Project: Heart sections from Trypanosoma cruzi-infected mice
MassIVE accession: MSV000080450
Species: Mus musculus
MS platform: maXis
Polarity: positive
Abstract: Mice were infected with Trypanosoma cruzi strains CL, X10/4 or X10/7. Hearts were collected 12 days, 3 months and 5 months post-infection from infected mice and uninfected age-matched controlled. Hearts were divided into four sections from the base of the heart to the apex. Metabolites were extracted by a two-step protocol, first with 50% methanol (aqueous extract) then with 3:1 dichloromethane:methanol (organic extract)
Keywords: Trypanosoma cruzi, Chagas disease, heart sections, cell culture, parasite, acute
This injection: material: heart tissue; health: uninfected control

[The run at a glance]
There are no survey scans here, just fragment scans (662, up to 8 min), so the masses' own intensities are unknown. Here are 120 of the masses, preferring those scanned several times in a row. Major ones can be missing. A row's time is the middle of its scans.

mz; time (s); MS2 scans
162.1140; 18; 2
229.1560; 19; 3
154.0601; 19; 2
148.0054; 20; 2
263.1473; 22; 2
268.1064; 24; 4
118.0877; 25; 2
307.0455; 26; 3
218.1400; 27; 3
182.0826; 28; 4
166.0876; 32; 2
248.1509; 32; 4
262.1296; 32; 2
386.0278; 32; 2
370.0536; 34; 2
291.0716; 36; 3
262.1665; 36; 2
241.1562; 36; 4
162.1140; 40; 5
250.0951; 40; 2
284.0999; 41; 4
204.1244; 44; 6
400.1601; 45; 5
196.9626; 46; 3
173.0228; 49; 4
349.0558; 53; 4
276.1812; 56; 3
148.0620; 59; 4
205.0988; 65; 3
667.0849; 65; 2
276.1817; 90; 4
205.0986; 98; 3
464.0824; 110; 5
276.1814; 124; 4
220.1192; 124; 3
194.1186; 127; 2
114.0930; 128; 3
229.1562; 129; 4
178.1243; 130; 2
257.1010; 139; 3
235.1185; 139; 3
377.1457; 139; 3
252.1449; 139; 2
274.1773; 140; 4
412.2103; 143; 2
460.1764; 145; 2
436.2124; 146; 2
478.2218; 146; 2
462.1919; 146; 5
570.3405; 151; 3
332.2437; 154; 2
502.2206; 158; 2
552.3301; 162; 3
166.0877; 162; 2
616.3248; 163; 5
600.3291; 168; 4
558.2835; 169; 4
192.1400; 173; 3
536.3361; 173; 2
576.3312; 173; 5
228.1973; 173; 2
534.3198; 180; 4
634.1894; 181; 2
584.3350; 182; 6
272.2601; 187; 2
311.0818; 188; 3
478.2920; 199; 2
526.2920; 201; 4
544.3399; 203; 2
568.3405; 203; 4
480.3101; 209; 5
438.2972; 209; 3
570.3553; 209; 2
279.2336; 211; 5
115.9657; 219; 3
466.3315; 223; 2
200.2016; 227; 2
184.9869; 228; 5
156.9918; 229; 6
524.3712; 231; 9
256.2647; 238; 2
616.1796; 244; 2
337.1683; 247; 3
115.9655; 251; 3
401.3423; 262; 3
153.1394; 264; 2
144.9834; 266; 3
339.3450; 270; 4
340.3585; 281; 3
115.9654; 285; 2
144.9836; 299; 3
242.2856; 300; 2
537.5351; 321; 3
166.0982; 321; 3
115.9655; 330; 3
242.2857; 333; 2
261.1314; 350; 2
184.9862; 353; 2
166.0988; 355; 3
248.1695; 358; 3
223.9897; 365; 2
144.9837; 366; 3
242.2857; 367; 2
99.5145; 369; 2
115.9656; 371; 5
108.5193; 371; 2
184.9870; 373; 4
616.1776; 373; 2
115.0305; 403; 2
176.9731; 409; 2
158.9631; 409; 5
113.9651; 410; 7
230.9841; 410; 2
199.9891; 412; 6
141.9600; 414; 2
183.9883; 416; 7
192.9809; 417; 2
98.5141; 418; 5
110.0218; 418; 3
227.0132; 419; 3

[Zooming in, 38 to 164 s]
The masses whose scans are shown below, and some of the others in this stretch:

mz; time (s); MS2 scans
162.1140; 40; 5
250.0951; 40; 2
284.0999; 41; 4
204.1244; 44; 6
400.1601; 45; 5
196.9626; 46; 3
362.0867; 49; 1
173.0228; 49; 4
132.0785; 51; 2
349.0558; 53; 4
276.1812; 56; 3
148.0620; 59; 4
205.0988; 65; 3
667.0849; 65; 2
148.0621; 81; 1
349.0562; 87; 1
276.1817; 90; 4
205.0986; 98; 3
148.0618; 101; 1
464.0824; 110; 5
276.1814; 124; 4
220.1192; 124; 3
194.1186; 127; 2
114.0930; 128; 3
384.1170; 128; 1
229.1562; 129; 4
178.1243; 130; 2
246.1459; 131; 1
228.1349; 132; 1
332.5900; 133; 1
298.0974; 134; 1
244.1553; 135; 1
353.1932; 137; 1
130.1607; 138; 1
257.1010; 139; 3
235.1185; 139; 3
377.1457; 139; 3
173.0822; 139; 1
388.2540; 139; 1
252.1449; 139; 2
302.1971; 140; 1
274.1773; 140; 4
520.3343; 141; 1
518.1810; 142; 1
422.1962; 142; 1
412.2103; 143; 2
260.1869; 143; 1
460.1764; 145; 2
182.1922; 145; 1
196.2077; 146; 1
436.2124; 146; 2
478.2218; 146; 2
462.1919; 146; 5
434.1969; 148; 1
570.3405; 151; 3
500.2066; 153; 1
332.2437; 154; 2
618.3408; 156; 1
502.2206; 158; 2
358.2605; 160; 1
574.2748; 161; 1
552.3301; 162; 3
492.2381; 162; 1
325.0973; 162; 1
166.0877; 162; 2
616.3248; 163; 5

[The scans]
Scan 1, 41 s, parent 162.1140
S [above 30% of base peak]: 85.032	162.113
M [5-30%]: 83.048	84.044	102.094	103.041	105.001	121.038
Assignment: Ion formula probably C7H16NO3+. This scan alone may not settle the call.
Peaks:
162.113 C7H16NO3+ (precursor)
103.041 C4H7O3+ (C3H9N lost)
102.094 C5H12NO+ (C2H4O2 lost)
84.044 C4H6NO+
83.048 C5H7O+

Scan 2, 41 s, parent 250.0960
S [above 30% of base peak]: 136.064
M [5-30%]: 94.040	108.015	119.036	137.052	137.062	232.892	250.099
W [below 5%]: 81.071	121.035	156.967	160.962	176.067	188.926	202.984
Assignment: Likely formula C10H11N5O3 ([M+H]+, ion C10H12N5O3+). This scan alone may not settle the call.
Peaks:
136.064 C5H6N5+
119.036 C5H3N4+
94.040 C4H4N3+

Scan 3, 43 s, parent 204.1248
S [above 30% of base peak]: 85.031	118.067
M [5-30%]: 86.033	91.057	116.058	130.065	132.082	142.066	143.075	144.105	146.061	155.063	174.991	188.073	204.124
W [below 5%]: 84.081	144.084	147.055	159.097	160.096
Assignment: Composition C9H18NO4+; not identified further. This scan alone may not settle the call.
Peaks:
204.124 C9H18NO4+ (precursor)
132.082 C9H10N+
118.067 C8H8N+
91.057 C7H7+
85.031 C4H5O2+
84.081 C5H10N+

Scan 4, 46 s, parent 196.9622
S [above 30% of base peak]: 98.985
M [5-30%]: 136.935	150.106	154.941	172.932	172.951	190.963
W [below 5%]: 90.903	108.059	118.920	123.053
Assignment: Likely inorganic or metal-containing ion.

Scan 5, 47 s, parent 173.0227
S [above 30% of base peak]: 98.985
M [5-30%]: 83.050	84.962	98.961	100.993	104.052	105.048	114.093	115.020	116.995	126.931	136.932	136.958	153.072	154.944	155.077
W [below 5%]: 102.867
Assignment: Likely formula C3H9O6P ([M+H]+, ion C3H10O6P+). This scan alone may not settle the call.
Ranked candidates for C3H9O6P [M+H]+:
Glycerol 3-phosphate, O=P(O)(O)OCC(O)CO, p=0.17
Glycerol 2-phosphate, O=P(O)(O)OC(CO)CO, p=0.09
1,1-dihydroxypropan-2-yl dihydrogen phosphate, CC(OP(=O)(O)O)C(O)O, p=0.05
not listed, p=0.69
Peaks:
116.995 H6O5P+ (C3H4O lost)
98.985 H4O4P+ (C3H6O2 lost)

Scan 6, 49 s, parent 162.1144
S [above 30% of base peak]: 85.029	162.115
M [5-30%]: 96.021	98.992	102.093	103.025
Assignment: Tentatively Carnitine, C[N+](C)(C)CC(O)CC(=O)O or a related isomer (C7H16NO3, [M]+).
Ranked candidates for C7H16NO3 [M]+:
Carnitine, C[N+](C)(C)CC(O)CC(=O)O, p=0.48
not listed, p=0.52
Peaks:
162.115 C7H16NO3+ (precursor)
102.093 C5H12NO+ (C2H4O2 lost)
85.029 C4H5O2+

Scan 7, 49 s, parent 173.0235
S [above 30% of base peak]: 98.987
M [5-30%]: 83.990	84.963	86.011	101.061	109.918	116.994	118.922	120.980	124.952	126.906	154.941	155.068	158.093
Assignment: Likely formula C3H9O6P ([M+H]+, ion C3H10O6P+). This scan alone may not settle the call.
Ranked candidates for C3H9O6P [M+H]+:
Glycerol 3-phosphate, O=P(O)(O)OCC(O)CO, p=0.17
Glycerol 2-phosphate, O=P(O)(O)OC(CO)CO, p=0.09
1,1-dihydroxypropan-2-yl dihydrogen phosphate, CC(OP(=O)(O)O)C(O)O, p=0.05
not listed, p=0.69
Peaks:
116.994 H6O5P+ (C3H4O lost)
98.987 H4O4P+ (C3H6O2 lost)

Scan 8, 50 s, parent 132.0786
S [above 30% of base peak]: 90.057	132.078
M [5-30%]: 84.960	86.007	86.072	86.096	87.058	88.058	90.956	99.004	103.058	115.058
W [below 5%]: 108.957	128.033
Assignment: Tentatively Creatine, CN(CC(=O)O)C(=N)N or a related isomer (C4H9N3O2, [M+H]+). Class: Carboxylic acids and derivatives.
Ranked candidates for C4H9N3O2 [M+H]+:
Creatine, CN(CC(=O)O)C(=N)N, p=0.48
2-carbamimidamidopropanoic acid, CC(NC(=N)N)C(=O)O, p=0.05
2-[[(E)-aminomethylideneamino]-methylamino]acetic acid, CN(CC(=O)O)N=CN, p=0.04
not listed, p=0.43
Peaks:
132.078 C4H10N3O2+ (precursor)
90.057 C3H8NO2+ (CH2N2 lost)
87.058 C3H7N2O+ (CH3NO lost)
86.072 C3H8N3+ (CH2O2 lost)

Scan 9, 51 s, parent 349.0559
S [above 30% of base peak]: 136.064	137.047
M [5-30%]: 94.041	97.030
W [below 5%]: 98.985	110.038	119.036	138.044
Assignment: Tentatively Inosine-5'-monophosphate, O=c1nc[nH]c2c1ncn2C1OC(COP(=O)(O)O)C(O)C1O (C10H13N4O8P, [M+H]+).
Ranked candidates for C10H13N4O8P [M+H]+:
Inosine-5'-monophosphate, O=c1nc[nH]c2c1ncn2C1OC(COP(=O)(O)O)C(O)C1O, p=0.66
not listed, p=0.34
Peaks:
97.030 C5H5O2+

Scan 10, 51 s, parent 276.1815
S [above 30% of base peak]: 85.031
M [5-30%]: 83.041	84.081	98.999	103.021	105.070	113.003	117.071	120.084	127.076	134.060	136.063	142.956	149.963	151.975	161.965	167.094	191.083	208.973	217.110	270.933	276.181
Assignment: Likely formula C13H25NO5 ([M+H]+, ion C13H26NO5+). This scan alone may not settle the call.
Peaks:
276.181 C13H26NO5+ (precursor)
217.110 C10H17O5+ (C3H9N lost)
167.094 C6H15O5+
136.063 C4H10NO4+
134.060 C8H8NO+
127.076 C7H11O2+
117.071 C9H9+
105.070 C8H9+
85.031 C4H5O2+
84.081 C5H10N+

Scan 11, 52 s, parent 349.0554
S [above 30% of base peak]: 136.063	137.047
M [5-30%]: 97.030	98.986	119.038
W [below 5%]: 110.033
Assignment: Tentatively Inosine-5'-monophosphate, O=c1nc[nH]c2c1ncn2C1OC(COP(=O)(O)O)C(O)C1O (C10H13N4O8P, [M+H]+).
Ranked candidates for C10H13N4O8P [M+H]+:
Inosine-5'-monophosphate, O=c1nc[nH]c2c1ncn2C1OC(COP(=O)(O)O)C(O)C1O, p=0.66
not listed, p=0.34
Peaks:
97.030 C5H5O2+

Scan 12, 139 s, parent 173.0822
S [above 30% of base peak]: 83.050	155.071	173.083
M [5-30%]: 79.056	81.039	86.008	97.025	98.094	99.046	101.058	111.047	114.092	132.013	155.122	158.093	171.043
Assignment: Ion formula probably C8H13O4+. May be an in-source fragment.
Peaks:
173.083 C8H13O4+ (precursor)
155.071 C8H11O3+ (H2O lost)
99.046 C5H7O2+ (C3H6O2 lost)
83.050 C5H7O+ (C3H6O3 lost)
79.056 C6H7+ (C2H6O4 lost)

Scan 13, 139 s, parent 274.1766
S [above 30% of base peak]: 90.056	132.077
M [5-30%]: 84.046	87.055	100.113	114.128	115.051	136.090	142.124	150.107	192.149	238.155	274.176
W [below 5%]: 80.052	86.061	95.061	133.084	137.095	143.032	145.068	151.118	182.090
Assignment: Likely formula C12H23N3O4 ([M+H]+, ion C12H24N3O4+).
Peaks:
274.176 C12H24N3O4+ (precursor)
238.155 C12H20N3O2+ (2 H2O lost)
145.068 C10H9O+
142.124 C8H16NO+
132.077 C4H10N3O2+
115.051 C4H7N2O2+
114.128 C7H16N+
100.113 C6H14N+
95.061 C5H7N2+
90.056 C3H8NO2+
87.055 C3H7N2O+
86.061 C4H8NO+
84.046 C4H6NO+
80.052 C5H6N+

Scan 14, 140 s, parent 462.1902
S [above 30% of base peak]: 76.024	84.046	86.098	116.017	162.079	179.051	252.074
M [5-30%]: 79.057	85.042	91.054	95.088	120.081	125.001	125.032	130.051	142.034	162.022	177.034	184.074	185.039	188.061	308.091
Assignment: Ion formula probably C19H32N3O8S+.
Peaks:
308.091 C10H18N3O6S+
162.079 C6H12NO4+
162.022 C5H8NO3S+
142.034 C6H8NOS+
130.051 C5H8NO3+
120.081 C8H10N+
116.017 C4H6NOS+
95.088 C7H11+
91.054 C7H7+
86.098 C5H12N+
85.042 C3H5N2O+
84.046 C4H6NO+
79.057 C6H7+
76.024 C2H6NS+

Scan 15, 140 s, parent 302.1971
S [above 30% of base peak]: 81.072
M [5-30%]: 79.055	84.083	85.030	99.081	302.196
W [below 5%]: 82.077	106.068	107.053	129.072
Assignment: Ion formula probably C15H28NO5+. This scan alone may not settle the call.
Peaks:
302.196 C15H28NO5+ (precursor)
129.072 C10H9+
99.081 C6H11O+
85.030 C4H5O2+
84.083 C5H10N+
81.072 C6H9+
79.055 C6H7+

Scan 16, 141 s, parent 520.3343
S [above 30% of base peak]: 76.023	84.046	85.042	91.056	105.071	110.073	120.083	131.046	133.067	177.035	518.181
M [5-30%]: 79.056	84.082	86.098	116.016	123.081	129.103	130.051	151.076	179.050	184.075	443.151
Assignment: Ion formula probably C22H50NO12+. This scan alone may not settle the call.
Peaks:
179.050 C13H7O+
151.076 C9H11O2+
133.067 C9H9O+
123.081 C8H11O+
105.071 C8H9+
91.056 C7H7+
79.056 C6H7+

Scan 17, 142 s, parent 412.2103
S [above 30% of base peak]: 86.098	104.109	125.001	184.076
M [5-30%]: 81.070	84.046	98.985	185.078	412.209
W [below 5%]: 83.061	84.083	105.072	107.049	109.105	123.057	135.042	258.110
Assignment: Tentatively the lipid LPC 9:1;O (C17H34NO8P, [M+H]+).
Peaks:
412.209 C17H35NO8P+ (precursor)
125.001 C2H6O4P+
104.109 C5H14NO+
98.985 H4O4P+
86.098 C5H12N+
84.046 C4H6NO+
81.070 C6H9+

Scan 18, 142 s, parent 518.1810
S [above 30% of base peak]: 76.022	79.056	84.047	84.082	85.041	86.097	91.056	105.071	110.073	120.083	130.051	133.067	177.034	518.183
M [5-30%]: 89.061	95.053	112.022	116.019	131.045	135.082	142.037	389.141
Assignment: Likely formula C21H31N3O10S ([M+H]+, ion C21H32N3O10S+). This scan alone may not settle the call.
Peaks:
518.183 C21H32N3O10S+ (precursor)
389.141 C16H25N2O7S+
142.037 C2H8NO6+
135.082 C9H11O+
133.067 C9H9O+
131.045 C4H7N2O3+
130.051 C5H8NO3+
120.083 C8H10N+
116.019 C4H6NOS+
112.022 C5H6NS+
110.073 C5H8N3+
105.071 C8H9+
91.056 C7H7+
89.061 C4H9O2+
86.097 C5H12N+
85.041 C3H5N2O+
84.082 C5H10N+
84.047 C4H6NO+
79.056 C6H7+
76.022 C2H6NS+

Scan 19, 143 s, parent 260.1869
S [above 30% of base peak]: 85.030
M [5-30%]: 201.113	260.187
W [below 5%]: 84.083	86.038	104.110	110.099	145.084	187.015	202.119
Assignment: Ion formula probably C13H26NO4+.
Peaks:
260.187 C13H26NO4+ (precursor)
201.113 C10H17O4+ (C3H9N lost)
85.030 C4H5O2+
84.083 C5H10N+

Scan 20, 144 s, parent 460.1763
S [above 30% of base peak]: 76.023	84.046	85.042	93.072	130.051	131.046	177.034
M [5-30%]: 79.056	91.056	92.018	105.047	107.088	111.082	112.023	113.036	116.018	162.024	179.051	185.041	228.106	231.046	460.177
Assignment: Ion formula probably C19H30N3O8S+.
Ranked candidates for C19H29N3O8S [M+H]+:
CCC=CC=CC(CC(=O)O)SCC(NC(=O)CCC(N)C(=O)O)C(=O)NCC(=O)O (in silico), p=0.10
not listed, p=0.90
Peaks:
460.177 C19H30N3O8S+ (precursor)
162.024 C5H8NO3S+
131.046 C4H7N2O3+
130.051 C5H8NO3+
116.018 C4H6NOS+
113.036 C4H5N2O2+
112.023 C5H6NS+
111.082 C7H11O+
107.088 C8H11+
93.072 C7H9+
92.018 C2H6NOS+
91.056 C7H7+
85.042 C3H5N2O+
84.046 C4H6NO+
79.056 C6H7+
76.023 C2H6NS+

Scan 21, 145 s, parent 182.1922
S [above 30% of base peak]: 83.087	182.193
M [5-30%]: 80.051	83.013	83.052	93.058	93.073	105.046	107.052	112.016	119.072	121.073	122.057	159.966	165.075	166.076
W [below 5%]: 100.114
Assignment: Composition C12H24N+; not identified further. This scan alone may not settle the call.

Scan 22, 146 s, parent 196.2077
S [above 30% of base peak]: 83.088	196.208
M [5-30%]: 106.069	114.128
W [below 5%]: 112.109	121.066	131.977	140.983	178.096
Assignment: Tentatively N,N-Dicyclohexylmethylamine, CN(C1CCCCC1)C1CCCCC1 (C13H25N, [M+H]+). Class: Organonitrogen compounds.
Ranked candidates for C13H25N [M+H]+:
N,N-Dicyclohexylmethylamine, CN(C1CCCCC1)C1CCCCC1, p=0.57
N-hept-6-enylcyclohexanamine, C=CCCCCCNC1CCCCC1, p=0.07
not listed, p=0.36
Peaks:
196.208 C13H26N+ (precursor)
114.128 C7H16N+ (C6H10 lost)
83.088 C6H11+

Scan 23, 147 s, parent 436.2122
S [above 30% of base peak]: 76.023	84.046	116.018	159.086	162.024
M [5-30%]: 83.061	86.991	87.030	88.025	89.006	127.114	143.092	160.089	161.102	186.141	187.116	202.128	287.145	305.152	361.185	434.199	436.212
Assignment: Likely formula C18H33N3O7S ([M+H]+, ion C18H34N3O7S+).
Ranked candidates for C18H33N3O7S [M+H]+:
NC(CCC(=O)NC(CSCCCCCCCCO)C(=O)NCC(=O)O)C(=O)O (in silico), p=0.06
CCCCCC(CCO)SCC(NC(=O)CCC(N)C(=O)O)C(=O)NCC(=O)O (in silico), p=0.05
Glutamyl-S-(C8H17O)-cysteinylglycine, CCCCCCCC(O)SCC(NC(=O)CCC(N)C(=O)O)C(=O)NCC(=O)O, p=0.03
not listed, p=0.86
Peaks:
436.212 C18H34N3O7S+ (precursor)
361.185 C16H29N2O5S+ (C2H5NO2 lost)
305.152 C16H21N2O4+
202.128 C10H20NOS+
162.024 C5H8NO3S+
161.102 C8H17OS+
159.086 C8H15OS+
127.114 C8H15O+
116.018 C4H6NOS+
89.006 C3H5OS+
86.991 C3H3OS+
84.046 C4H6NO+
83.061 C4H7N2+
76.023 C2H6NS+

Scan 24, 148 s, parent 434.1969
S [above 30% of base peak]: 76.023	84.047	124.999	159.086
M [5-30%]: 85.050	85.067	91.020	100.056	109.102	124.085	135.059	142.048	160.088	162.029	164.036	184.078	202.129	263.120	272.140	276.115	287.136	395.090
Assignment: Likely formula C18H31N3O7S ([M+H]+, ion C18H32N3O7S+). Class: Carboxylic acids and derivatives. This scan alone may not settle the call.
Ranked candidates for C18H31N3O7S [M+H]+:
CCCCCC(=O)CCSCC(NC(=O)CCC(N)C(=O)O)C(=O)NCC(=O)O (in silico), p=0.13
CCCCCC(CC=O)SCC(NC(=O)CCC(N)C(=O)O)C(=O)NCC(=O)O, p=0.10
not listed, p=0.77
Peaks:
287.136 C14H23O4S+
202.129 C10H20NOS+
164.036 C8H6NO3+
159.086 C8H15OS+
135.059 C4H11N2OS+
124.999 C4HN2O3+
109.102 C8H13+
85.067 C5H9O+
84.047 C4H6NO+
76.023 C2H6NS+

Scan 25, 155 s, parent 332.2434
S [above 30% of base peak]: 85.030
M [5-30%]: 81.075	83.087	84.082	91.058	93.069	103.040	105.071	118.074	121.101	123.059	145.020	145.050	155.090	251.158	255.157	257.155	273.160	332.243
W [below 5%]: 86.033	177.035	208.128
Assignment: Tentatively the lipid CAR 10:0;O (C17H33NO5, [M+H]+). This scan alone may not settle the call.
Peaks:
332.243 C17H34NO5+ (precursor)
145.050 C6H9O4+
121.101 C9H13+
105.071 C8H9+
103.040 C4H7O3+
93.069 C7H9+
85.030 C4H5O2+
84.082 C5H10N+
83.087 C6H11+

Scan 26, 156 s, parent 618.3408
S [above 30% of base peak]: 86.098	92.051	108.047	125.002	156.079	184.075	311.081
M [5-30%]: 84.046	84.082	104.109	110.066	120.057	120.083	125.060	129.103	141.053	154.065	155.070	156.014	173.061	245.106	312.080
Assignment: Tentatively the lipid PC 22:4;O2 (C30H52NO10P, [M+H]+).
Peaks:
312.080 C17H15NO3P+
245.106 C11H17O6+
156.079 C4H15NO3P+
155.070 C8H11O3+
125.060 C7H9O2+
125.002 C2H6O4P+
120.083 C8H10N+
108.047 C6H6NO+
104.109 C5H14NO+
92.051 C6H6N+
86.098 C5H12N+
84.082 C5H10N+
84.046 C4H6NO+

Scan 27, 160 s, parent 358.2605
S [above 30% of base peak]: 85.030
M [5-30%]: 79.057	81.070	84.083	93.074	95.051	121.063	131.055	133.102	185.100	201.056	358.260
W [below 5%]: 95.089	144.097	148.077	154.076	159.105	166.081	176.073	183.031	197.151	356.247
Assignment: Ion formula probably C19H36NO5+.
Peaks:
358.260 C19H36NO5+ (precursor)
185.100 C13H13O+
176.073 C10H10NO2+
159.105 C8H15O3+
148.077 C9H10NO+
133.102 C10H13+
95.051 C6H7O+
85.030 C4H5O2+
84.083 C5H10N+
81.070 C6H9+
79.057 C6H7+

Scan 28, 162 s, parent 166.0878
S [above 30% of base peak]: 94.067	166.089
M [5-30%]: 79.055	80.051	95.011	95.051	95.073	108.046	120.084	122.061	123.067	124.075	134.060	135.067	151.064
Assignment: Likely formula C9H11NO2 ([M+H]+, ion C9H12NO2+). This scan alone may not settle the call.
Peaks:
166.089 C9H12NO2+ (precursor)
134.060 C8H8NO+ (CH4O lost)
122.061 C7H8NO+ (C2H4O lost)
108.046 C6H6NO+ (C3H6O lost)
95.051 C6H7O+ (C3H5NO lost)
94.067 C6H8N+ (C3H4O2 lost)
80.051 C5H6N+ (C4H6O2 lost)
79.055 C6H7+ (C3H5NO2 lost)

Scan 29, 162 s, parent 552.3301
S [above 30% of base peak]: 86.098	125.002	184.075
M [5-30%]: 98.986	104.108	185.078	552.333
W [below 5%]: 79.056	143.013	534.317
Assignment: Tentatively the lipid PC 18:1;O (C26H50NO9P, [M+H]+).
Peaks:
552.333 C26H51NO9P+ (precursor)
184.075 C5H15NO4P+
125.002 C2H6O4P+
104.108 C5H14NO+
98.986 H4O4P+
86.098 C5H12N+

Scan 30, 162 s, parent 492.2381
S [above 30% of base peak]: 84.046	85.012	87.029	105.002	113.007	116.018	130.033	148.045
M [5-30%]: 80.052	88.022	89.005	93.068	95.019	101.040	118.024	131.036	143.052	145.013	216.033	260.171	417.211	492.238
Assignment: Likely formula C21H37N3O8S ([M+H]+, ion C21H38N3O8S+). This scan alone may not settle the call.
Ranked candidates for C21H37N3O8S [M+H]+:
CCCCCCCCOC(=O)CCSCC(NC(=O)CCC(N)C(=O)O)C(=O)NCC(=O)O (in silico), p=0.12
CCCCC(CC)COC(=O)CCSCC(NC(=O)CCC(N)C(=O)O)C(=O)NCC(=O)O (in silico), p=0.03
not listed, p=0.85
Peaks:
492.238 C21H38N3O8S+ (precursor)
417.211 C19H33N2O6S+ (C2H5NO2 lost)
260.171 C13H26NO2S+
148.045 C5H10NO2S+
145.013 C9H5S+
130.033 C5H8NOS+
116.018 C4H6NOS+
113.007 C5H5OS+
105.002 C3H5O2S+
101.040 C8H5+
95.019 C2H7O2S+
93.068 C2H9N2O2+
88.022 C3H6NS+
85.012 C4H5S+
84.046 C4H6NO+
80.052 C5H6N+

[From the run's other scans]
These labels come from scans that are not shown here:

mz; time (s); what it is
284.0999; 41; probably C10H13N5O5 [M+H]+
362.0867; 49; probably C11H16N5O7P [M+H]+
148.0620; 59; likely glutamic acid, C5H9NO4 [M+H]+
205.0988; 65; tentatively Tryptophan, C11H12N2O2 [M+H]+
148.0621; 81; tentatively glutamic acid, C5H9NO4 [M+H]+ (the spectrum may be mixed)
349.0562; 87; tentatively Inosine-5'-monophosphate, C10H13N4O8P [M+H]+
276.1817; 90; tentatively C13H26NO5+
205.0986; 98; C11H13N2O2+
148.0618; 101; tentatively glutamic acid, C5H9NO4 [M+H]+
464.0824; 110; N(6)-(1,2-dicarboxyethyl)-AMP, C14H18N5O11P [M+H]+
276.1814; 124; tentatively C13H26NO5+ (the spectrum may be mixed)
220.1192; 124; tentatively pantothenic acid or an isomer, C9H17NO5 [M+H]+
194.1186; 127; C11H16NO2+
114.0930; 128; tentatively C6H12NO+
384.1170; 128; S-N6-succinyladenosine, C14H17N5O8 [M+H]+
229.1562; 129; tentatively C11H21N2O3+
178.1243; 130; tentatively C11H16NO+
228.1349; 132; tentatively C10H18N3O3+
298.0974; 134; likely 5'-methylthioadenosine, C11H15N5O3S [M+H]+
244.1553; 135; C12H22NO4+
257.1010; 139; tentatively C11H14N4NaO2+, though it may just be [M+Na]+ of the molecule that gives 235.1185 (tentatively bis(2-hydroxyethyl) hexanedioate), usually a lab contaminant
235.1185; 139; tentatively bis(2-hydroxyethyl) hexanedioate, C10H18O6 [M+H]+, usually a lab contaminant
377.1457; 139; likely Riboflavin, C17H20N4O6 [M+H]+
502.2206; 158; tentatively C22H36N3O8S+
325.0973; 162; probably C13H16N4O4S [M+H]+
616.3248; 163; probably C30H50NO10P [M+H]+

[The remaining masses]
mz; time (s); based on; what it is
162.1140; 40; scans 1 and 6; tentatively Carnitine or an isomer, C7H16NO3 [M]+
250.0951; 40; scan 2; probably C10H11N5O3 [M+H]+
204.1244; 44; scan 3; probably C9H18NO4+
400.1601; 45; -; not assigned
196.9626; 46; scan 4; probably an inorganic or metal-containing ion
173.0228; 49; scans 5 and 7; probably C3H9O6P [M+H]+
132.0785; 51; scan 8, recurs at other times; tentatively Creatine or an isomer, C4H9N3O2 [M+H]+ (perhaps background, or a peak's tail)
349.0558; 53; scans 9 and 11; tentatively Inosine-5'-monophosphate, C10H13N4O8P [M+H]+
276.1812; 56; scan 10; probably C13H25NO5 [M+H]+
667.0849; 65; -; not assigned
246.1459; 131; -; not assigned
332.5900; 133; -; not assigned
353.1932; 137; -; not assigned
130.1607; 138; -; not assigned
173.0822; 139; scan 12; tentatively C8H13O4+
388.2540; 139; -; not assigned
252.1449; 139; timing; probably [M+NH4]+ of the molecule that gives 235.1185 (tentatively bis(2-hydroxyethyl) hexanedioate), usually a lab contaminant
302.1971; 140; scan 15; tentatively C15H28NO5+
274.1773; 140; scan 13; probably C12H23N3O4 [M+H]+
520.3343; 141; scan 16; tentatively C22H50NO12+
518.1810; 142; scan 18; probably C21H31N3O10S [M+H]+
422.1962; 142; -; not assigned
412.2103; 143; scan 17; tentatively LPC 9:1;O, C17H34NO8P [M+H]+
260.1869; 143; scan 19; tentatively C13H26NO4+
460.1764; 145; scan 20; tentatively C19H30N3O8S+
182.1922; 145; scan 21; probably C12H24N+
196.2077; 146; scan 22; tentatively N,N-Dicyclohexylmethylamine, C13H25N [M+H]+, usually a lab contaminant
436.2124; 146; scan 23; probably C18H33N3O7S [M+H]+
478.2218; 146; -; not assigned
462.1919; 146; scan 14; tentatively C19H32N3O8S+
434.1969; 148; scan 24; probably C18H31N3O7S [M+H]+
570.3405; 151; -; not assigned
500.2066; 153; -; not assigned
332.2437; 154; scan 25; tentatively CAR 10:0;O, C17H33NO5 [M+H]+
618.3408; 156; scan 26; tentatively PC 22:4;O2, C30H52NO10P [M+H]+
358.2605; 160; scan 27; tentatively C19H36NO5+
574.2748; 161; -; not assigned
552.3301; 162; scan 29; tentatively PC 18:1;O, C26H50NO9P [M+H]+
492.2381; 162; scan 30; probably C21H37N3O8S [M+H]+
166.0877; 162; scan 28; probably C9H11NO2 [M+H]+

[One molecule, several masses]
- At 139 s, 2 masses probably come from one molecule, tentatively bis(2-hydroxyethyl) hexanedioate (C10H18O6), usually a lab contaminant: 235.1185 [M+H]+ and 252.1449 [M+NH4]+.